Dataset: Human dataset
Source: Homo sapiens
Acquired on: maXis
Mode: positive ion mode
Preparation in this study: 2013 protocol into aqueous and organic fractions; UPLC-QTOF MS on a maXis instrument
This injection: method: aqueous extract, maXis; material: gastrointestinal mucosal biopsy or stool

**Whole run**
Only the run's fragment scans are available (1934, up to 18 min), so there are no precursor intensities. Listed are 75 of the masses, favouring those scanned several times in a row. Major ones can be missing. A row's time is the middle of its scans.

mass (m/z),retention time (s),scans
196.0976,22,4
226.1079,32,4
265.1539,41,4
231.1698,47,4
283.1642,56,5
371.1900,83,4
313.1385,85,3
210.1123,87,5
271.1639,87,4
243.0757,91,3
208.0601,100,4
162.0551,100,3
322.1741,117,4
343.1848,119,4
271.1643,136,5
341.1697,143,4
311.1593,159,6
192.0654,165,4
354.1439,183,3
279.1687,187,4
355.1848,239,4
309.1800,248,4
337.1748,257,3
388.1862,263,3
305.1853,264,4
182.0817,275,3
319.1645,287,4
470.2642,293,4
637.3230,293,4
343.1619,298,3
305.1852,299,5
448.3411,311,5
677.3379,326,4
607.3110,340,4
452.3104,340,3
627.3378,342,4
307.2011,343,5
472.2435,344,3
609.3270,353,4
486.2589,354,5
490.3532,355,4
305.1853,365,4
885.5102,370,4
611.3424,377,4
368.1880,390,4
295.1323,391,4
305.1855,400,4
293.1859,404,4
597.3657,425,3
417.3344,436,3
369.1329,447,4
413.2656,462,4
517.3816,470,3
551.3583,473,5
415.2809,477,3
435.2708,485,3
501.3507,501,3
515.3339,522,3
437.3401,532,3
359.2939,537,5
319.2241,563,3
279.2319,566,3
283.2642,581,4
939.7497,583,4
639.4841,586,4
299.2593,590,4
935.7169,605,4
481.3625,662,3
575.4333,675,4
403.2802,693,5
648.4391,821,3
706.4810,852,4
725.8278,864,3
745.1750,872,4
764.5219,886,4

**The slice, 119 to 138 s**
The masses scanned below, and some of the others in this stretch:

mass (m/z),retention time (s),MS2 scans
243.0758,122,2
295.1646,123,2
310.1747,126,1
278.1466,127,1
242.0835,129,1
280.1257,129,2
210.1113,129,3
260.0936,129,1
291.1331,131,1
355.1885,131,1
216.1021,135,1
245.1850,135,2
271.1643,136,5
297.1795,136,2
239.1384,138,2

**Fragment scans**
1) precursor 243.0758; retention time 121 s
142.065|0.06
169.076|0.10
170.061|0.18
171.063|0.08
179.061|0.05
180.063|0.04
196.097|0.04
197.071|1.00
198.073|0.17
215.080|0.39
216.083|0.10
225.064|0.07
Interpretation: C13H11N2O3+; most likely C13H10N2O3 as [M+H]+. No structure assigned.
Annotated peaks: 142.065 C10H8N+; 169.076 C11H9N2+ (C2H2O3 lost); 170.061 C11H8NO+ (C2H3NO2 lost); 179.061 C12H7N2+ (CH2O2 + H2O lost); 197.071 C12H9N2O+ (CH2O2 lost); 215.080 C12H11N2O2+ (CO lost)
Structure candidates for C13H10N2O3 [M+H]+, most likely first: Cc1nc(C(=O)O)cc2c1[nH]c1ccc(O)cc12 (in silico) 8%; 5-(6-hydroxy-1H-indol-3-yl)-1H-pyrrole-2-carboxylic acid, O=C(O)c1ccc(-c2c[nH]c3cc(O)ccc23)[nH]1 4%; Cc1nc(C(=O)O)cc2c1[nH]c1cc(O)ccc12 (in silico) 3%; 5-(4-hydroxy-1H-indol-3-yl)-1H-pyrrole-2-carboxylic acid, O=C(O)c1ccc(-c2c[nH]c3cccc(O)c23)[nH]1 3%; not listed 82%

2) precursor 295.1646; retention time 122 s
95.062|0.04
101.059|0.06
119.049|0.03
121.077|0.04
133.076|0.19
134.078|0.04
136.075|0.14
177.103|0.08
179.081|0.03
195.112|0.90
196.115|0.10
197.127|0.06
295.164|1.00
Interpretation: Tentative composition C15H23N2O4+.
Annotated peaks: 101.059 C5H9O2+; 121.077 C7H9N2+; 133.076 C8H9N2+; 136.075 C8H10NO+; 177.103 C10H13N2O+; 195.112 C10H15N2O2+; 295.164 C15H23N2O4+ precursor

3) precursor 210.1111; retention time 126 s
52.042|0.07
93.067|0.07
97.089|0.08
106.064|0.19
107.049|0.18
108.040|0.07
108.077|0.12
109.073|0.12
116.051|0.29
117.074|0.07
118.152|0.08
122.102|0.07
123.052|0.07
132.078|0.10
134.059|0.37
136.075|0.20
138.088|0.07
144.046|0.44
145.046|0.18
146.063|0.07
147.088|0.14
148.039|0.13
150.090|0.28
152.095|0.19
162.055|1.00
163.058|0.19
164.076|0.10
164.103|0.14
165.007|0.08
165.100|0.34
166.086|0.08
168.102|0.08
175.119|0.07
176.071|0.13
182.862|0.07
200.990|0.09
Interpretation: Tentative composition C11H16NO3+.
Annotated peaks: 107.049 C7H7O+; 116.051 C8H6N+; 134.059 C8H8NO+ (C3H8O2 lost); 136.075 C8H10NO+ (C3H6O2 lost); 148.039 C8H6NO2+; 162.055 C9H8NO2+; 166.086 C9H12NO2+ (C2H4O lost); 168.102 C9H14NO2+ (C2H2O lost); 176.071 C10H10NO2+

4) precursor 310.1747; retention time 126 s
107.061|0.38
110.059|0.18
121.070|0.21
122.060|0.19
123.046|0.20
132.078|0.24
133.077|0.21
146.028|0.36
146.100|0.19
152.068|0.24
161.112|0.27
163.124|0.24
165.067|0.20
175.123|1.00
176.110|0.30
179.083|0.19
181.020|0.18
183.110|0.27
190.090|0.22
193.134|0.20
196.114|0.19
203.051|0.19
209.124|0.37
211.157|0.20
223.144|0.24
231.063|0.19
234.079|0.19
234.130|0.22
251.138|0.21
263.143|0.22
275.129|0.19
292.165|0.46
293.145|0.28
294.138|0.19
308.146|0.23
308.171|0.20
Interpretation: Neutral losses: H2O to 292.165. Candidate ion formulas, none certain: C15H24N3O4+ 0.85. If right, neutral C15H23N3O4, [M+H]+. Under C15H24N3O4+: peaks explained: 292.165 C15H22N3O3+, 251.138 C13H19N2O3+, 223.144 C12H19N2O2+, 193.134 C11H17N2O+, 175.123 C11H15N2+, 165.067 C8H9N2O2+, 163.124 C10H15N2+, 152.068 C3H10N3O4+, 132.078 C4H10N3O2+, 122.060 C7H8NO+, 110.059 C6H8NO+, 107.061 C6H7N2+. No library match.

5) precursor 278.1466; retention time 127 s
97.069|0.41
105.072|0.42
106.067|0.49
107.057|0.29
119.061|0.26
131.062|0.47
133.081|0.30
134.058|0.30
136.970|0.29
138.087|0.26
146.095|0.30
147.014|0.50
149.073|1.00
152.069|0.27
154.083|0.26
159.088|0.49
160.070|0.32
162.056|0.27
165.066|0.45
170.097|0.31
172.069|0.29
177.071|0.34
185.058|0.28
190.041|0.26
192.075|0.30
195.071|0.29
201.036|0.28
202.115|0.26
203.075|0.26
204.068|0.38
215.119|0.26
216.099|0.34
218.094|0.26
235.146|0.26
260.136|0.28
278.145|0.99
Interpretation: Tentative composition C12H21N3NaO3+.

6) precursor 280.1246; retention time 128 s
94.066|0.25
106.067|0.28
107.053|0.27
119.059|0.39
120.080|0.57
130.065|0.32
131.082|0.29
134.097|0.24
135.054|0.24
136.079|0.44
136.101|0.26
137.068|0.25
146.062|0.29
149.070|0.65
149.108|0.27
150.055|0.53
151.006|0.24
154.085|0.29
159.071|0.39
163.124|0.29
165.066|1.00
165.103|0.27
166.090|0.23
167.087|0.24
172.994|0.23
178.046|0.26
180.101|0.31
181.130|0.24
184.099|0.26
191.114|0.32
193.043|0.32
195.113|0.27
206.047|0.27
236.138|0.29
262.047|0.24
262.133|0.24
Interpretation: Fragments with one fitting formula: 120.080 C8H10N+. Formula: undetermined. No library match.

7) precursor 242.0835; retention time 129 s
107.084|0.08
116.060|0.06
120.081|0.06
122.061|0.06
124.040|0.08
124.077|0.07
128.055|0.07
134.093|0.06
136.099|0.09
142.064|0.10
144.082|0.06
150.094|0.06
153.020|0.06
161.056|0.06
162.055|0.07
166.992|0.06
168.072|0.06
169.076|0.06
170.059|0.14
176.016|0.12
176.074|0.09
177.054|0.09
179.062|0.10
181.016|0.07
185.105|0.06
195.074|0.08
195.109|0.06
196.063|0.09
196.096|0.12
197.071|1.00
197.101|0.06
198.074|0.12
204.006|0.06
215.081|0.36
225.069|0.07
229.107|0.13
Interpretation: Fragments with one fitting formula: 144.082 C10H10N+, 124.040 C6H6NO2+, 122.061 C7H8NO+, 120.081 C8H10N+. Formula: undetermined. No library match.

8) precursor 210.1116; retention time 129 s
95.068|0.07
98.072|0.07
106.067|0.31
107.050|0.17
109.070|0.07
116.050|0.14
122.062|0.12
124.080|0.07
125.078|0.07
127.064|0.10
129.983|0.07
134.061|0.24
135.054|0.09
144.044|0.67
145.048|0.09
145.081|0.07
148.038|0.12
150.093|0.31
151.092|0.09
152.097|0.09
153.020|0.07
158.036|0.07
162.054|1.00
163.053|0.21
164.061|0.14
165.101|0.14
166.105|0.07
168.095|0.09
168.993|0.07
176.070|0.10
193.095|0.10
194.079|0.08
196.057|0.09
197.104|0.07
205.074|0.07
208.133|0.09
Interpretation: C11H16NO3+; most likely C11H15NO3 as [M+H]+. No structure assigned.
Annotated peaks: 107.050 C7H7O+; 116.050 C8H6N+; 134.061 C8H8NO+ (C3H8O2 lost); 144.044 C9H6NO+; 148.038 C8H6NO2+; 162.054 C9H8NO2+; 176.070 C10H10NO2+

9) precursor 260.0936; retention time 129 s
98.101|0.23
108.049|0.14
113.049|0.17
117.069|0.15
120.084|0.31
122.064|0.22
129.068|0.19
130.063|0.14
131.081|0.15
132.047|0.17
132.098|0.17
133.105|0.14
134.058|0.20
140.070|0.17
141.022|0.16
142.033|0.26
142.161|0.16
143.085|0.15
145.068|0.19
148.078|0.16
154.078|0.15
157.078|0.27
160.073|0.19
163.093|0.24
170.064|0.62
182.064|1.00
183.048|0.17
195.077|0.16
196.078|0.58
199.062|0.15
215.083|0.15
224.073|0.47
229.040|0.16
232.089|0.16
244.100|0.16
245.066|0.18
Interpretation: Neutral losses: 2 H2O to 224.073, CH2O2 + H2O to 196.078. Candidate ion formulas, none certain: C11H18NO4S+ 0.45. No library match.

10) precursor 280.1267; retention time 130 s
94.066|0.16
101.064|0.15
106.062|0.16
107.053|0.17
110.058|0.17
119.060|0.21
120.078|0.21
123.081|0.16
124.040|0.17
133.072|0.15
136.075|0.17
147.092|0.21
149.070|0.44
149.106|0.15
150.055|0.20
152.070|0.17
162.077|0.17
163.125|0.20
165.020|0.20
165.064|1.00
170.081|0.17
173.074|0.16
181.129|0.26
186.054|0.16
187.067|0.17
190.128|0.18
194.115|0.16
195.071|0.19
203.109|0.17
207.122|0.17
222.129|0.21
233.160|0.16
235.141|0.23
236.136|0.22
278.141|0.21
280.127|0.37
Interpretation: Fragments with one fitting formula: 124.040 C6H6NO2+, 94.066 C6H8N+. Formula: undetermined. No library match.

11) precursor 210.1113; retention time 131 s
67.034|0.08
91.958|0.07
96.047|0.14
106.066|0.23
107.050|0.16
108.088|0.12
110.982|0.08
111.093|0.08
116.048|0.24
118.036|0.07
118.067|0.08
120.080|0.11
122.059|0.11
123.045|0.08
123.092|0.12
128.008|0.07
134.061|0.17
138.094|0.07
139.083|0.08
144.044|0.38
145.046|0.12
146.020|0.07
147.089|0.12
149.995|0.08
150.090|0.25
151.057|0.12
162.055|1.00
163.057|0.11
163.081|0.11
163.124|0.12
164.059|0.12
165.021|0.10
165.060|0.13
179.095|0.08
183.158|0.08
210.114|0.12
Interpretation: C11H16NO3+; most likely C11H15NO3 as [M+H]+. No structure assigned.
Annotated peaks: 106.066 C7H8N+; 107.050 C7H7O+; 120.080 C8H10N+ (C3H6O3 lost); 123.045 C7H7O2+ (C4H9NO lost); 134.061 C8H8NO+ (C3H8O2 lost); 144.044 C9H6NO+; 150.090 C9H12NO+ (C2H4O2 lost); 162.055 C9H8NO2+; 210.114 C11H16NO3+ precursor

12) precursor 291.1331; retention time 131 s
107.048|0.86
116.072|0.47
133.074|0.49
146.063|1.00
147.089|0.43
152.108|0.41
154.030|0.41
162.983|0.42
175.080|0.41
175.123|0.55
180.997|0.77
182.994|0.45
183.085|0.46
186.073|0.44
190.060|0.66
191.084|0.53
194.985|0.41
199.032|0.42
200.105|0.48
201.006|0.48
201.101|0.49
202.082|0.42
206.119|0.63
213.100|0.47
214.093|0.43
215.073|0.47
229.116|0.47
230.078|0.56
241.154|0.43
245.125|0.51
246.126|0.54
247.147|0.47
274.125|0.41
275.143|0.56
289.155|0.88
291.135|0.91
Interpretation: Tentative composition C15H19N2O4+. Some main peaks are unassigned, so the spectrum may be mixed.

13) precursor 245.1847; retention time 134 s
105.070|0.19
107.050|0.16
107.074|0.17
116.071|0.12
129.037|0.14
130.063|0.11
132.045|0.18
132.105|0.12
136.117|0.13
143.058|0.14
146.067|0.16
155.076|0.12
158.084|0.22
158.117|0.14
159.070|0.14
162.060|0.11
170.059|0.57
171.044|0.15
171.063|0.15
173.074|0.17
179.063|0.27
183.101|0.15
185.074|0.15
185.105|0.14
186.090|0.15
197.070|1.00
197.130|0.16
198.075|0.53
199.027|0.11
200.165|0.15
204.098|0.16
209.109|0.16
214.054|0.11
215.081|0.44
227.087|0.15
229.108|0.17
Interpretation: Neutral losses: CH3NO to 200.165. Fragments with one fitting formula: 116.071 C5H10NO2+. Formula: undetermined. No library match.

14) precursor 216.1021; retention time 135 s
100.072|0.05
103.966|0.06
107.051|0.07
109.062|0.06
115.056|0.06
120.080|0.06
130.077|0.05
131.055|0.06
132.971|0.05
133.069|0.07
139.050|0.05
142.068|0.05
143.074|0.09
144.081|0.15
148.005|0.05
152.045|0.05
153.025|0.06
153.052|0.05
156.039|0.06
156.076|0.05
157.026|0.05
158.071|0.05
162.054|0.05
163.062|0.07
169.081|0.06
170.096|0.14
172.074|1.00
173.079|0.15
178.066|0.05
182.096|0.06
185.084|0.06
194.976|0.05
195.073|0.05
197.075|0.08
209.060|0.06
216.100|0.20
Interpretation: C13H14NO2+; most likely C13H13NO2 as [M+H]+. No structure assigned. Some main peaks are unassigned, so the spectrum may be mixed.

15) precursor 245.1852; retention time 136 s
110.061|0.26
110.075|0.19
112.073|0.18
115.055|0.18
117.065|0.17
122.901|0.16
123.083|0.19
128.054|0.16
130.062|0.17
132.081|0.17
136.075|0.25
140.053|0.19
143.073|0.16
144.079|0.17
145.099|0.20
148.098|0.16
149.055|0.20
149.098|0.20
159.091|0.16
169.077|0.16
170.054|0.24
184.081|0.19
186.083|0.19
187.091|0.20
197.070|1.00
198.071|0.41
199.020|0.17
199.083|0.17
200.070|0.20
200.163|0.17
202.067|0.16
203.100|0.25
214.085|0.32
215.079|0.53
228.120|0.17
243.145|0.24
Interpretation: Tentative composition C12H25N2O3+. The call may need more than this one scan. Some main peaks are unassigned, so the spectrum may be mixed.

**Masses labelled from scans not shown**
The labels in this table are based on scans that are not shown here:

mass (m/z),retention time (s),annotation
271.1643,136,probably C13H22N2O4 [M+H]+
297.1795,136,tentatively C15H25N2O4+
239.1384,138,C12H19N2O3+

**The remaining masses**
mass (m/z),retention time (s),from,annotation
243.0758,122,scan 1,probably C13H10N2O3 [M+H]+
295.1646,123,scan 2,tentatively C15H23N2O4+
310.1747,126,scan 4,unlabelled
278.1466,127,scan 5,tentatively C12H21N3NaO3+
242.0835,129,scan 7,unlabelled
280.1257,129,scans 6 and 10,unlabelled
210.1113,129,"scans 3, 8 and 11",probably C11H15NO3 [M+H]+
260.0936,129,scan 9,unlabelled
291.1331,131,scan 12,tentatively C15H19N2O4+ (the spectrum may be mixed)
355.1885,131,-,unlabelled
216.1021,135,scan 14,probably C13H13NO2 [M+H]+ (the spectrum may be mixed)
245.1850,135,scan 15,tentatively C12H25N2O3+ (the spectrum may be mixed)